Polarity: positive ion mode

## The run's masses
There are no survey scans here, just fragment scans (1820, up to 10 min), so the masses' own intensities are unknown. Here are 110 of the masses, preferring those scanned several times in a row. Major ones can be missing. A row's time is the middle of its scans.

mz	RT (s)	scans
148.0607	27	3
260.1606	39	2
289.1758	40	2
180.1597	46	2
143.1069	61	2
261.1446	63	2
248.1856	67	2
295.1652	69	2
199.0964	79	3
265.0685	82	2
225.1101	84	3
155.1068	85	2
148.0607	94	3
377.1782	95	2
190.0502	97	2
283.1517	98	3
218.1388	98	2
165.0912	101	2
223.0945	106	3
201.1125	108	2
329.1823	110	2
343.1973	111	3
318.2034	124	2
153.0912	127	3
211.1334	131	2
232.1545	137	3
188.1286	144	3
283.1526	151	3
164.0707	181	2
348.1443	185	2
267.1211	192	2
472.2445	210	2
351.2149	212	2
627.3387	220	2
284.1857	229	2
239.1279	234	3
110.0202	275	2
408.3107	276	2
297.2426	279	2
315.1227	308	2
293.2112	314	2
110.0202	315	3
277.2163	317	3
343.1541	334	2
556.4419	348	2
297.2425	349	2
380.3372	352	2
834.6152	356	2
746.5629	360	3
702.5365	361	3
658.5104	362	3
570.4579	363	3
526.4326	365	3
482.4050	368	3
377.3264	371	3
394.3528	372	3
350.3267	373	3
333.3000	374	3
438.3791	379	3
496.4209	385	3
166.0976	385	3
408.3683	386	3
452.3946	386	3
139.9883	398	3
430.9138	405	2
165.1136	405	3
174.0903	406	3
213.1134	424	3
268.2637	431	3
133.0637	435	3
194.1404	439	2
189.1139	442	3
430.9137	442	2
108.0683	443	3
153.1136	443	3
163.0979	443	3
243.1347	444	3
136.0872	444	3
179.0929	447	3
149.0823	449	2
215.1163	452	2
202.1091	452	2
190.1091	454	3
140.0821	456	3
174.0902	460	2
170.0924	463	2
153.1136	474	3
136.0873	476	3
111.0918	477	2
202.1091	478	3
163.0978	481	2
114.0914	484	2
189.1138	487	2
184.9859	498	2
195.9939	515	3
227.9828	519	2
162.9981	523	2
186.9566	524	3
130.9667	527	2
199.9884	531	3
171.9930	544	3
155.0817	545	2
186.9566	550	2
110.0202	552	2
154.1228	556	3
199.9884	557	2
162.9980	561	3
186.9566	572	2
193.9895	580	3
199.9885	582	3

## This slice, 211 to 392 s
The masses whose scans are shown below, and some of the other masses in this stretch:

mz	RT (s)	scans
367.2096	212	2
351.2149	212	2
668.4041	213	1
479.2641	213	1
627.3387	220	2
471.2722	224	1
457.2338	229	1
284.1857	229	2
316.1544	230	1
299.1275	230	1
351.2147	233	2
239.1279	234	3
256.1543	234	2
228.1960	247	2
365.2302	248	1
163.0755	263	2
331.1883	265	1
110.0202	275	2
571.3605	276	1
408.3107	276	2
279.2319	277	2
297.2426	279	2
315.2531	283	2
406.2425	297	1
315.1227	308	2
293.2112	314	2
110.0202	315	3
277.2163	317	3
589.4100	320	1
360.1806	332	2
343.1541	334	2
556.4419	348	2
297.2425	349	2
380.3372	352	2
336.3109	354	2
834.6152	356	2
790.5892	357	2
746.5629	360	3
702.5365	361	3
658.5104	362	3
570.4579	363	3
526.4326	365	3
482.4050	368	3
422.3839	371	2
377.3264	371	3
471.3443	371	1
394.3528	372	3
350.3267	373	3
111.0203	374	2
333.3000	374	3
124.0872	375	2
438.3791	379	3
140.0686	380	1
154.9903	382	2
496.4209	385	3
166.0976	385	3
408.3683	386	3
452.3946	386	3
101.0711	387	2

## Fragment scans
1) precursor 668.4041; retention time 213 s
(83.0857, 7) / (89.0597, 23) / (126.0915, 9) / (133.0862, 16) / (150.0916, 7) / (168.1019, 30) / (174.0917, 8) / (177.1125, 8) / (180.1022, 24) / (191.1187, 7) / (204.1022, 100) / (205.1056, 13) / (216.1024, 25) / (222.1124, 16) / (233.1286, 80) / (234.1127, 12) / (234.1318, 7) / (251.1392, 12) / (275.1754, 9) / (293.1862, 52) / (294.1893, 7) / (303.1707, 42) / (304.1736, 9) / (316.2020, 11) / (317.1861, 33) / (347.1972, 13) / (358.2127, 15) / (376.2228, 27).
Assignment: By mass alone: 150.0916 C9H12NO+, 133.0862 C6H13O3+, 126.0915 C7H12NO+, 89.0597 C4H9O2+, 83.0857 C6H11+. Possible markers: 133.0862 (polyethylene glycol unit), 89.0597 (polyethylene glycol unit). No confident formula. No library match.

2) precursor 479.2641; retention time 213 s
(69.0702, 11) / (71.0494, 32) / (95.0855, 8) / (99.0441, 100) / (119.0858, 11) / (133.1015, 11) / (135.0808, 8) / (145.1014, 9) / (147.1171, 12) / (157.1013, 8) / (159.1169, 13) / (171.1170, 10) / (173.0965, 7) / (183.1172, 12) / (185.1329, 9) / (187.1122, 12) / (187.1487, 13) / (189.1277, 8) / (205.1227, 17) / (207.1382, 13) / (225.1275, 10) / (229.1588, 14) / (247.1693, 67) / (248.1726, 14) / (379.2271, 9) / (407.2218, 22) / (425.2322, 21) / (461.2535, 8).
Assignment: The ion is C26H39O8+.
Peak assignments: 461.2535 C26H37O7+ (loss of H2O); 425.2322 C26H33O5+ (loss of 3 H2O); 407.2218 C26H31O4+; 379.2271 C25H31O3+; 247.1693 C16H23O2+; 229.1588 C16H21O+; 225.1275 C16H17O+; 207.1382 C13H19O2+; 205.1227 C13H17O2+; 189.1277 C13H17O+; 187.1487 C14H19+; 187.1122 C13H15O+; 185.1329 C14H17+; 183.1172 C14H15+; 173.0965 C12H13O+; 171.1170 C13H15+; 159.1169 C12H15+; 157.1013 C12H13+; 147.1171 C11H15+; 145.1014 C11H13+; 135.0808 C9H11O+; 133.1015 C10H13+; 119.0858 C9H11+; 99.0441 C5H7O2+; 95.0855 C7H11+; 71.0494 C4H7O+; 69.0702 C5H9+

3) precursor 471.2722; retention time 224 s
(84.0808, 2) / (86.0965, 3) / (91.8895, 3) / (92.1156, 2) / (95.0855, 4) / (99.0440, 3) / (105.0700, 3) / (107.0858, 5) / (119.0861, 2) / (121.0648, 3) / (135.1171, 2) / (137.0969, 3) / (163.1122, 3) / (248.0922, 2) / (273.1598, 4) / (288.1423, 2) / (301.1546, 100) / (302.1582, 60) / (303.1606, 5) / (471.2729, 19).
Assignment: The ion is C26H40NaO6+. This ion alone may not settle the call. Much of the strong signal is not assigned to this ion.

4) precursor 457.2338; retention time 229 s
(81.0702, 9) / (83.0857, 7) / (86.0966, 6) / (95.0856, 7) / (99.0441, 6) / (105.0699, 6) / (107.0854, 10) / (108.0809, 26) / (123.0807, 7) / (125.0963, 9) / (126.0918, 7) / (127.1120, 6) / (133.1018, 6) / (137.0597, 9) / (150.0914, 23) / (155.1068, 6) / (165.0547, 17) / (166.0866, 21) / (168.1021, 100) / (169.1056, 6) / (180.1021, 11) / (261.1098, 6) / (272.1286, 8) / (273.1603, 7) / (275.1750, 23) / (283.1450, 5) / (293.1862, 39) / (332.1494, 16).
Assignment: Tentative formulas, best first: C25H33N2O6+ 0.71. If C25H33N2O6+: peaks explained: 332.1494 C18H22NO5+, 293.1862 C16H25N2O3+, 283.1450 C17H19N2O2+, 275.1750 C16H23N2O2+, 273.1603 C16H21N2O2+, 272.1286 C16H18NO3+, 180.1021 C10H14NO2+, 168.1021 C9H14NO2+, 166.0866 C9H12NO2+, 165.0547 C9H9O3+, 155.1068 C9H15O2+, 150.0914 C9H12NO+, 137.0597 C8H9O2+, 133.1018 C10H13+, 127.1120 C8H15O+, 126.0918 C7H12NO+, 125.0963 C8H13O+, 123.0807 C8H11O+, 108.0809 C7H10N+, 107.0854 C8H11+, 105.0699 C8H9+, 99.0441 C5H7O2+, 95.0856 C7H11+, 86.0966 C5H12N+, 83.0857 C6H11+, 81.0702 C6H9+. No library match.

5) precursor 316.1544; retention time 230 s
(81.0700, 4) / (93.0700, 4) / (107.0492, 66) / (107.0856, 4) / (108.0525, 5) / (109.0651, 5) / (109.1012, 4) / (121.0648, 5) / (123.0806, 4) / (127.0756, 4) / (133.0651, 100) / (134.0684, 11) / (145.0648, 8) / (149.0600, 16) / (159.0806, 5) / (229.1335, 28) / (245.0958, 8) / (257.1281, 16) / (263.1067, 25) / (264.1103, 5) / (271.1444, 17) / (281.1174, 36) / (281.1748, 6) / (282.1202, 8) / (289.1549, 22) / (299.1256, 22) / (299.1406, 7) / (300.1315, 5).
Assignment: [M+NH4]+ of C18H18O4; best candidate, uncertain: Enterolactone, O=C1OCC(Cc2cccc(O)c2)C1Cc1cccc(O)c1.
Chance of each structure for C18H18O4 [M+NH4]+: Enterolactone, O=C1OCC(Cc2cccc(O)c2)C1Cc1cccc(O)c1 0.62; 4,5-bis[(3-hydroxyphenyl)methyl]oxolan-3-one, O=C1COC(Cc2cccc(O)c2)C1Cc1cccc(O)c1 0.09; 4,4-bis[(3-hydroxyphenyl)methyl]oxolan-2-one, O=C1CC(Cc2cccc(O)c2)(Cc2cccc(O)c2)CO1 0.05; none of these 0.24
Peak assignments: 281.1174 C18H17O3+ (loss of H2O + NH3); 263.1067 C18H15O2+ (loss of 2 H2O + NH3); 245.0958 C18H13O+; 159.0806 C11H11O+ (loss of C7H11NO3); 149.0600 C9H9O2+ (loss of C9H13NO2); 145.0648 C10H9O+ (loss of C8H13NO3); 133.0651 C9H9O+ (loss of C9H13NO3); 121.0648 C8H9O+ (loss of C10H13NO3); 109.1012 C8H13+; 109.0651 C7H9O+; 107.0856 C8H11+; 107.0492 C7H7O+

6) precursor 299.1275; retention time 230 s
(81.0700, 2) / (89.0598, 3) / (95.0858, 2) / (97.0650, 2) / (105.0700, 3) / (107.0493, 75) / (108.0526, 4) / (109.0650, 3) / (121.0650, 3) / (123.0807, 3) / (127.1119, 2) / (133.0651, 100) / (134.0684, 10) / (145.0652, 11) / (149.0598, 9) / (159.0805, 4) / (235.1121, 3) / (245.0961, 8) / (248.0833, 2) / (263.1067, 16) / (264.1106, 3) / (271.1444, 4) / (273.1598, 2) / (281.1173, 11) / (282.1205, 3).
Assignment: Comes out with scan 5, and together they fit one molecule, C18H18O4, as [M+NH4]+ there and [M+H]+ here. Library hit: Enterolactone; C18H18O4; [M+H]+; c1ccc(CC2C(=O)OCC2Cc2cccc(O)c2)cc1O.
Peak assignments: 281.1173 C18H17O3+ (loss of H2O); 263.1067 C18H15O2+ (loss of 2 H2O); 245.0961 C18H13O+ (loss of 3 H2O); 235.1121 C17H15O+ (loss of CH2O2 + H2O); 159.0805 C11H11O+ (loss of C7H8O3); 149.0598 C9H9O2+ (loss of C9H10O2); 145.0652 C10H9O+ (loss of C8H10O3); 133.0651 C9H9O+ (loss of C9H10O3); 121.0650 C8H9O+ (loss of C10H10O3); 109.0650 C7H9O+ from *Cc1cccc(O)c1; 107.0493 C7H7O+ from *Cc1cccc(O)c1; 105.0700 C8H9+ (loss of C10H10O4)

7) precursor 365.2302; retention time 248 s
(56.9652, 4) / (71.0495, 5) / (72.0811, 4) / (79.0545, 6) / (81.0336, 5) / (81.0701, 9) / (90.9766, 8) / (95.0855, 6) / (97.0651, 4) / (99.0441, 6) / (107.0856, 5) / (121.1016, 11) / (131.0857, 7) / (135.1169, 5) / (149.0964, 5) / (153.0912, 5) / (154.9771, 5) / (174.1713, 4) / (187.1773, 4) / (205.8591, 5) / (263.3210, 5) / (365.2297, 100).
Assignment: Ion formula probably C19H34NaO5+. This ion alone may not settle the call.
Peak assignments: 365.2297 C19H34NaO5+ (precursor); 153.0912 C9H13O2+; 149.0964 C10H13O+; 135.1169 C10H15+; 131.0857 C10H11+; 121.1016 C9H13+; 107.0856 C8H11+; 99.0441 C5H7O2+; 97.0651 C6H9O+; 95.0855 C7H11+; 81.0701 C6H9+; 81.0336 C5H5O+; 79.0545 C6H7+; 71.0495 C4H7O+

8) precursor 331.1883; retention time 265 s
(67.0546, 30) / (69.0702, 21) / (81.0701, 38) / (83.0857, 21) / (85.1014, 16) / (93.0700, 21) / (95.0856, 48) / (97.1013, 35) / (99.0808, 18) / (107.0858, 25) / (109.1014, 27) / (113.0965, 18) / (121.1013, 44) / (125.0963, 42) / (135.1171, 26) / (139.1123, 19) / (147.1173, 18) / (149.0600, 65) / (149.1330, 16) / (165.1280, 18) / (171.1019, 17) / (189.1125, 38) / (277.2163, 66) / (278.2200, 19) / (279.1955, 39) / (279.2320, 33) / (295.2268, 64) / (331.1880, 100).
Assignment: C18H28NaO4+; most likely C18H28O4 as [M+Na]+. No structure assigned.
Peak assignments: 331.1880 C18H28NaO4+ (precursor); 279.1955 C17H27O3+ (loss of CHNaO); 189.1125 C9H17O4+ (loss of C9H11Na); 171.1019 C9H15O3+ (loss of C9H13NaO); 165.1280 C11H17O+ (loss of C7H11NaO3); 149.1330 C11H17+ (loss of C7H11NaO4); 149.0600 C9H9O2+ (loss of C9H19NaO2); 147.1173 C11H15+ (loss of C7H13NaO4); 139.1123 C9H15O+ (loss of C9H13NaO3); 135.1171 C10H15+ (loss of C8H13NaO4); 125.0963 C8H13O+; 121.1013 C9H13+; 113.0965 C7H13O+; 109.1014 C8H13+; 107.0858 C8H11+; 99.0808 C6H11O+; 97.1013 C7H13+; 95.0856 C7H11+; 93.0700 C7H9+; 85.1014 C6H13+; 83.0857 C6H11+; 81.0701 C6H9+; 69.0702 C5H9+; 67.0546 C5H7+

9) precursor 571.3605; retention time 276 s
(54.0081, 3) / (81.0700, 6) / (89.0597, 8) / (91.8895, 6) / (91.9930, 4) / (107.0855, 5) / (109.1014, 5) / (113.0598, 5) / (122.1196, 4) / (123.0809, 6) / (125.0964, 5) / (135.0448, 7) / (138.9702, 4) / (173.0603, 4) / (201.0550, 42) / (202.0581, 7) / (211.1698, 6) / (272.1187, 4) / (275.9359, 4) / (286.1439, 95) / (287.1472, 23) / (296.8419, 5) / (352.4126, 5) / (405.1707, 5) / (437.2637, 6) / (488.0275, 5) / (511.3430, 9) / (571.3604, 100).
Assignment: By mass alone: 123.0809 C8H11O+, 113.0598 C6H9O2+, 109.1014 C8H13+, 89.0597 C4H9O2+, 81.0700 C6H9+. No confident formula. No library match.

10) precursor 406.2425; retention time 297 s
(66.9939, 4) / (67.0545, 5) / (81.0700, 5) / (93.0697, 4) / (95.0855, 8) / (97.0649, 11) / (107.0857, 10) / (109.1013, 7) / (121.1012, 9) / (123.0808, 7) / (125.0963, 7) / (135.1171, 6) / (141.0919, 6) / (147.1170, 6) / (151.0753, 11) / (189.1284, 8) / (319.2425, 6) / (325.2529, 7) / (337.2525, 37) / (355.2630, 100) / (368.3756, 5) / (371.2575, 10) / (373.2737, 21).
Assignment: Ion formula probably C19H36NO8+. A better scan would help confirm this. Much of the strong signal is not assigned to this ion.

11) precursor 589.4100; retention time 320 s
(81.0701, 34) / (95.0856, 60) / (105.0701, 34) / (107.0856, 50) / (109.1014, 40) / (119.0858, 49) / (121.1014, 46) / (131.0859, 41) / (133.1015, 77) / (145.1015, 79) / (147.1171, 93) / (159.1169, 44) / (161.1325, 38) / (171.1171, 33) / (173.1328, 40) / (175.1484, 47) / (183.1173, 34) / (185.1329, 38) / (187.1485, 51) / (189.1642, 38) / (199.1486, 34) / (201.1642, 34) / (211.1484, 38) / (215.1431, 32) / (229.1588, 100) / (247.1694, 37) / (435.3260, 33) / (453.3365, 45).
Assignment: Tentatively O-Tigloylgymnemagenin, CC=C(C)C(=O)OC1C(O)C2(CO)C(O)CC3(C)C(=CCC4C5(C)CCC(O)C(C)(CO)C5CCC43C)C2CC1(C)C or a related isomer (C35H56O7, [M+H]+).
Chance of each structure for C35H56O7 [M+H]+: O-Tigloylgymnemagenin, CC=C(C)C(=O)OC1C(O)C2(CO)C(O)CC3(C)C(=CCC4C5(C)CCC(O)C(C)(CO)C5CCC43C)C2CC1(C)C 0.24; CC=C(C)C(=O)OCC12C(O)CC3(C)C(=CCC4C5(C)CCC(O)C(C)(CO)C5CCC43C)C1CC(C)(C)C(O)C2O 0.15; CC=C(C)C(=O)OCC1(C)C(O)CCC2(C)C1CCC1(C)C2CC=C2C3CC(C)(C)C(O)C(O)C3(CO)C(O)CC21C 0.10; C=CCCC(=O)OCC1(C)C(O)CCC2(C)C1CCC1(C)C2CC=C2C3CC(C)(C)C(O)C(O)C3(CO)C(O)CC21C 0.07; 22-Angeloyltheasapogenol A, CC=C(C)C(=O)OC1C(O)C(C)(C)CC2C3=CCC4C5(C)CCC(O)C(C)(CO)C5CCC4(C)C3(C)CC(O)C21CO 0.04; none of these 0.40
Peak assignments: 453.3365 C30H45O3+ (loss of C5H12O4); 247.1694 C16H23O2+; 229.1588 C16H21O+; 215.1431 C15H19O+; 211.1484 C16H19+; 201.1642 C15H21+; 199.1486 C15H19+; 189.1642 C14H21+; 187.1485 C14H19+; 185.1329 C14H17+; 183.1173 C14H15+; 175.1484 C13H19+; 173.1328 C13H17+; 171.1171 C13H15+; 161.1325 C12H17+; 159.1169 C12H15+; 147.1171 C11H15+; 145.1015 C11H13+; 133.1015 C10H13+; 131.0859 C10H11+; 121.1014 C9H13+; 119.0858 C9H11+; 109.1014 C8H13+; 107.0856 C8H11+; 105.0701 C8H9+; 95.0856 C7H11+; 81.0701 C6H9+

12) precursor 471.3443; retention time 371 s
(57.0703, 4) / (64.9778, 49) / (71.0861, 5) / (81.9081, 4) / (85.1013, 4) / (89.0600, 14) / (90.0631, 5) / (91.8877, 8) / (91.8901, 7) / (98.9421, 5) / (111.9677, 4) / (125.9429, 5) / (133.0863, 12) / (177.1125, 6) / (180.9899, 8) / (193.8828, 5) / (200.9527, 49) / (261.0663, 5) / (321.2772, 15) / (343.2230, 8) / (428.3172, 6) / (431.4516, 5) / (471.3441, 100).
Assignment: By mass alone: 133.0863 C6H13O3+, 89.0600 C4H9O2+, 85.1013 C6H13+, 71.0861 C5H11+, 57.0703 C4H9+. Possible markers: 133.0863 (polyethylene glycol unit), 89.0600 (polyethylene glycol unit). No confident formula. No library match.

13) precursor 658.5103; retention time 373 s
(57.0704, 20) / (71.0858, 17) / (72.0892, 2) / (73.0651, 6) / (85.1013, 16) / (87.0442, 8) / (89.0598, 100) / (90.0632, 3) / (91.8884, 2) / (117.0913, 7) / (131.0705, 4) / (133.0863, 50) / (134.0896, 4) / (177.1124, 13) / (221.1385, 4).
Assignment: Tentatively C13-Alcohol-10-ethoxylate, CCCCCCCCCCCCCOCCOCCOCCOCCOCCOCCOCCOCCOCCOCCO or a related isomer (C33H68O11, [M+NH4]+). Class: Organooxygen compounds.
Chance of each structure for C33H68O11 [M+NH4]+: C13-Alcohol-10-ethoxylate, CCCCCCCCCCCCCOCCOCCOCCOCCOCCOCCOCCOCCOCCOCCO 0.38; CC(C)CCCCCCCCCCOCCOCCOCCOCCOCCOCCOCCOCCOCCOCCO 0.04; none of these 0.58
Peak assignments: 221.1385 C10H21O5+; 177.1124 C8H17O4+; 133.0863 C6H13O3+; 117.0913 C6H13O2+; 89.0598 C4H9O2+; 87.0442 C4H7O2+; 85.1013 C6H13+; 73.0651 C4H9O+; 71.0858 C5H11+; 57.0704 C4H9+

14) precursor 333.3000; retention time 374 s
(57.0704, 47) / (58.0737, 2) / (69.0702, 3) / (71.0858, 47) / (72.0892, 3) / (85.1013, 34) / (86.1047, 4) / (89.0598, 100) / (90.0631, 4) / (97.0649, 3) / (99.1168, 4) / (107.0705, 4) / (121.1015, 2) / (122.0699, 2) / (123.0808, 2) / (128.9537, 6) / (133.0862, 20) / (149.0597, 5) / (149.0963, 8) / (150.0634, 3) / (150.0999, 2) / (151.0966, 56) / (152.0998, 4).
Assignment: Tentatively 2-[2-(2-tridecoxyethoxy)ethoxy]ethanol, CCCCCCCCCCCCCOCCOCCOCCO or a related isomer (C19H40O4, [M+H]+).
Peak assignments: 151.0966 C6H15O4+ (loss of C13H26); 99.1168 C7H15+; 85.1013 C6H13+; 71.0858 C5H11+; 57.0704 C4H9+

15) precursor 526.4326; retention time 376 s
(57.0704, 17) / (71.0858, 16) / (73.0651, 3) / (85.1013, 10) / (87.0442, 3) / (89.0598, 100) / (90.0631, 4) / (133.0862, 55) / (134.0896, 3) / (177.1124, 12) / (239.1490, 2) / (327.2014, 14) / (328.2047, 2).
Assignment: Tentatively CCCCCCCCCCCCCOCCOCCOCCOCCOCCOCCOCCO or a related isomer (C27H56O8, [M+NH4]+).
Peak assignments: 327.2014 C14H31O8+ (loss of C13H29N); 85.1013 C6H13+; 71.0858 C5H11+; 57.0704 C4H9+

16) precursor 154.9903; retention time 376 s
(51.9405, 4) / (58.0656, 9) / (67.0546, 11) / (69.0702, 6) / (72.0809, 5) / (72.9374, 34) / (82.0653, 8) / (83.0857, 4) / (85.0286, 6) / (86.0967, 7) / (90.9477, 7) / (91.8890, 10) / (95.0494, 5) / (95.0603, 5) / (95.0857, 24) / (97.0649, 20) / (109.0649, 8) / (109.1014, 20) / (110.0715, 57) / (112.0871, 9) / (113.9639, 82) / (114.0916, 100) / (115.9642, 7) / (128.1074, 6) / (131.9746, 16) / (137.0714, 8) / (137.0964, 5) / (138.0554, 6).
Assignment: Likely iron adduct ion: FeC4H7N2O+. A better scan would help confirm this.

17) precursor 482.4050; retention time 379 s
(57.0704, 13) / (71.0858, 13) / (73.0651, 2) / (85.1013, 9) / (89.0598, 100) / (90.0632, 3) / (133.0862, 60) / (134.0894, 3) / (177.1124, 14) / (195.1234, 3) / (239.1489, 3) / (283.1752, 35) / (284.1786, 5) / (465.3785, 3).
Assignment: C25H56NO7+; most likely C25H52O7 as [M+NH4]+. No structure assigned.
Chance of each structure for C25H52O7 [M+NH4]+: CCCCCCCCCCCCCOCCOCCOCCOCCOCCOCCO 0.27; CCCCCCCCCCCC(C)OCCOCCOCCOCCOCCOCCO (in silico) 0.08; none of these 0.65
Peak assignments: 283.1752 C12H27O7+ (loss of C13H29N); 85.1013 C6H13+; 71.0858 C5H11+; 57.0704 C4H9+

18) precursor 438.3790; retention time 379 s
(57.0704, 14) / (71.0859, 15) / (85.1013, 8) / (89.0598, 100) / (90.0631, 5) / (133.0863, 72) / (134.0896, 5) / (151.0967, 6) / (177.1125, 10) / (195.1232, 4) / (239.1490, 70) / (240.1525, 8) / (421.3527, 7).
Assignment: C23H52NO6+; most likely C23H48O6 as [M+NH4]+. No structure assigned.
Chance of each structure for C23H48O6 [M+NH4]+: 2-[2-[2-[2-(2-tridecoxyethoxy)ethoxy]ethoxy]ethoxy]ethanol, CCCCCCCCCCCCCOCCOCCOCCOCCOCCO 0.13; CCCCCCCCCCCC(C)OCCOCCOCCOCCOCCO (in silico) 0.08; CCCCCCCC(CCCCC)OCCOCCOCCOCCOCCO 0.03; none of these 0.76
Peak assignments: 421.3527 C23H49O6+ (loss of NH3); 239.1490 C10H23O6+ (loss of C13H29N); 195.1232 C8H19O5+; 151.0967 C6H15O4+; 85.1013 C6H13+; 71.0859 C5H11+; 57.0704 C4H9+

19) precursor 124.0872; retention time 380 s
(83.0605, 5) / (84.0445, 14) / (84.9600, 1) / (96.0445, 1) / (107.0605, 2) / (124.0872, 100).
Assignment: Ion formula probably C6H10N3+.

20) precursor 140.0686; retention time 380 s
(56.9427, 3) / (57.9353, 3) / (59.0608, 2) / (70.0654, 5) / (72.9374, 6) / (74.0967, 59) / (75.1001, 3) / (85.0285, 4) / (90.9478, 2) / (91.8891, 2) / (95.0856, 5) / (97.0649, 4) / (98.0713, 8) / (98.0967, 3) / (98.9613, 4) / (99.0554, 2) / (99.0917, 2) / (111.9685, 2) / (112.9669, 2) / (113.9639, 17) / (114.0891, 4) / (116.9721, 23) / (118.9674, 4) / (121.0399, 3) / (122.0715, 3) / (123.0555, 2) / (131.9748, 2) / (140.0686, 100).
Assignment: By mass alone: 98.0713 C4H8N3+, 70.0654 C4H8N+. No confident formula. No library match.

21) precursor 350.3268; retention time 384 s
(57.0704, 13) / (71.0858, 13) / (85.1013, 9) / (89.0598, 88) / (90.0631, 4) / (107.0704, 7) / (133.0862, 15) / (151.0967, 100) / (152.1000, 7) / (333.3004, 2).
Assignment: Appears at about the same time as scan 14, and together they fit one molecule, C19H40O4, as [M+H]+ there and [M+NH4]+ here. Tentatively 2-[2-(2-tridecoxyethoxy)ethoxy]ethanol, CCCCCCCCCCCCCOCCOCCOCCO or a related isomer (C19H40O4, [M+NH4]+).
Peak assignments: 151.0967 C6H15O4+ (loss of C13H29N); 107.0704 C4H11O3+; 85.1013 C6H13+; 71.0858 C5H11+; 57.0704 C4H9+

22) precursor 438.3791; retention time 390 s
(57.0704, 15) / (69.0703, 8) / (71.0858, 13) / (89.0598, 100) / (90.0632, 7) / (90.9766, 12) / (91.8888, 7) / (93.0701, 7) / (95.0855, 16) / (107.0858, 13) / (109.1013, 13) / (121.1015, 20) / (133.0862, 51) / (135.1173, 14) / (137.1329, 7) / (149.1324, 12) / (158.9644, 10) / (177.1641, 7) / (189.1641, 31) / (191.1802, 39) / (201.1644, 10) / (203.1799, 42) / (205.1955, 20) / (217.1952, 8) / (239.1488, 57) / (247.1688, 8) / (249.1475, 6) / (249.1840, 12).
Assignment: C23H52NO6+; most likely C23H48O6 as [M+NH4]+. No structure assigned. A better scan would help confirm this.
Peak assignments: 239.1488 C10H23O6+ (loss of C13H29N); 217.1952 C16H25+; 205.1955 C15H25+; 203.1799 C15H23+; 201.1644 C15H21+; 191.1802 C14H23+; 189.1641 C14H21+; 177.1641 C13H21+; 149.1324 C11H17+; 137.1329 C10H17+; 135.1173 C10H15+; 121.1015 C9H13+; 109.1013 C8H13+; 107.0858 C8H11+; 95.0855 C7H11+; 93.0701 C7H9+; 71.0858 C5H11+; 69.0703 C5H9+; 57.0704 C4H9+

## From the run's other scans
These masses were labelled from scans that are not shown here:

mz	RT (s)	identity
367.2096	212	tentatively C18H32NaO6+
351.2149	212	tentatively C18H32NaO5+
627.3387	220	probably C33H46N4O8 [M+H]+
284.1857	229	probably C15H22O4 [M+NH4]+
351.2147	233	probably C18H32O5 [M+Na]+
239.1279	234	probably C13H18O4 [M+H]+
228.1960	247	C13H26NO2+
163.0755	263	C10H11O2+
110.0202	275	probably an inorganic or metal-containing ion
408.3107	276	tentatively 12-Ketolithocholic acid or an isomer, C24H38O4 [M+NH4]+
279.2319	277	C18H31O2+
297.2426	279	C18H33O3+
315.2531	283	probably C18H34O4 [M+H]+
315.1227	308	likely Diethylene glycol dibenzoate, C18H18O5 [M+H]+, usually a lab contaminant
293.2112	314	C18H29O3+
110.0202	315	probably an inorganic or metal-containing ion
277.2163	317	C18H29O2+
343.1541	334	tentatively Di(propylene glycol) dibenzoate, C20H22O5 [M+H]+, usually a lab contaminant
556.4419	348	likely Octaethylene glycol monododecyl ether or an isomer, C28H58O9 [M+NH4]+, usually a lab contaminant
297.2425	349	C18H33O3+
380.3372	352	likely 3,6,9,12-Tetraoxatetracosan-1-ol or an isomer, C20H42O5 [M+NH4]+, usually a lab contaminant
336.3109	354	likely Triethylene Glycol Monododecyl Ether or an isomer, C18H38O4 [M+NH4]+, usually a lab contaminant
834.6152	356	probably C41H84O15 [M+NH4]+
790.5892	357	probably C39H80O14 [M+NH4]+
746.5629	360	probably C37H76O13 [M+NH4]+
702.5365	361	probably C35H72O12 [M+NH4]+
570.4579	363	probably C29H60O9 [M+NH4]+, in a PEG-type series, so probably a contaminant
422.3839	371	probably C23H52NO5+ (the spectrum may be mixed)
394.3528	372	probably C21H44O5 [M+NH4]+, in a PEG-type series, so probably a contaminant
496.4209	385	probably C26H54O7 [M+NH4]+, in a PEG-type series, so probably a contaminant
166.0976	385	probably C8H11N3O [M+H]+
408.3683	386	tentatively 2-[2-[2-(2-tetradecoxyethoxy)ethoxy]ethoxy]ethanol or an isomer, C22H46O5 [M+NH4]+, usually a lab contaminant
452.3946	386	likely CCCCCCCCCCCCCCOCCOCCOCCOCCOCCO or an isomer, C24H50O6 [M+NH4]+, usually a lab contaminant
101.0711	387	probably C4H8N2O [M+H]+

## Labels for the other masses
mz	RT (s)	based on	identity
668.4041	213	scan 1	unknown
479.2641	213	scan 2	C26H39O8+
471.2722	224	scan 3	probably C26H40NaO6+ (the spectrum may be mixed)
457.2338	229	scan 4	unknown
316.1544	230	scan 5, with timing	probably [M+NH4]+ of the molecule that gives 299.1275 (putatively Enterolactone)
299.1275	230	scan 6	putatively Enterolactone, C18H18O4 [M+H]+
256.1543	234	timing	probably [M+NH4]+ of the molecule that gives 239.1279 (C13H18O4)
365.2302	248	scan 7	tentatively C19H34NaO5+
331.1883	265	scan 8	probably C18H28O4 [M+Na]+
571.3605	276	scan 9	unknown
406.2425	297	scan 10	tentatively C19H36NO8+ (the spectrum may be mixed)
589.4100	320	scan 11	tentatively O-Tigloylgymnemagenin or an isomer, C35H56O7 [M+H]+
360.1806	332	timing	probably [M+NH4]+ of the molecule that gives 343.1541 (tentatively Di(propylene glycol) dibenzoate), usually a lab contaminant
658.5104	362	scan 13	tentatively C13-Alcohol-10-ethoxylate or an isomer, C33H68O11 [M+NH4]+, usually a lab contaminant
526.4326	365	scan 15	tentatively CCCCCCCCCCCCCOCCOCCOCCOCCOCCOCCOCCO or an isomer, C27H56O8 [M+NH4]+, usually a lab contaminant
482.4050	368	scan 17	probably C25H52O7 [M+NH4]+, in a PEG-type series, so probably a contaminant
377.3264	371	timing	probably [M+H]+ of the molecule that gives 394.3528 (C21H44O5), in a PEG-type series, so probably a contaminant
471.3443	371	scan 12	unknown
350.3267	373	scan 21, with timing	probably [M+NH4]+ of the molecule that gives 333.3000 (tentatively 2-[2-(2-tridecoxyethoxy)ethoxy]ethanol or an isomer), usually a lab contaminant
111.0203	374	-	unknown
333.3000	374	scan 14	tentatively 2-[2-(2-tridecoxyethoxy)ethoxy]ethanol or an isomer, C19H40O4 [M+H]+, usually a lab contaminant
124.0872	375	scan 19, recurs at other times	tentatively C6H10N3+ (perhaps background, or a peak's tail)
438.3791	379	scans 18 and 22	probably C23H48O6 [M+NH4]+, in a PEG-type series, so probably a contaminant
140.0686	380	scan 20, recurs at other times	unknown (perhaps background, or a peak's tail)
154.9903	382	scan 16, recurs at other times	probably an iron adduct ion (perhaps background, or a peak's tail)

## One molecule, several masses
- At 230 s, 2 masses probably come from one molecule, putatively Enterolactone (C18H18O4): 299.1275 [M+H]+ and 316.1544 [M+NH4]+.
- At 234 s, 2 masses probably come from one molecule, C13H18O4: 239.1279 [M+H]+ and 256.1543 [M+NH4]+.
- At 334 s, 2 masses probably come from one molecule, tentatively Di(propylene glycol) dibenzoate (C20H22O5), usually a lab contaminant: 343.1541 [M+H]+ and 360.1806 [M+NH4]+.
- At 372 s, 2 masses probably come from one molecule, C21H44O5, in a PEG-type series, so probably a contaminant: 394.3528 [M+NH4]+ and 377.3264 [M+H]+.
- At 374 s, 2 masses probably come from one molecule, tentatively 2-[2-(2-tridecoxyethoxy)ethoxy]ethanol or an isomer (C19H40O4), usually a lab contaminant: 333.3000 [M+H]+ and 350.3267 [M+NH4]+.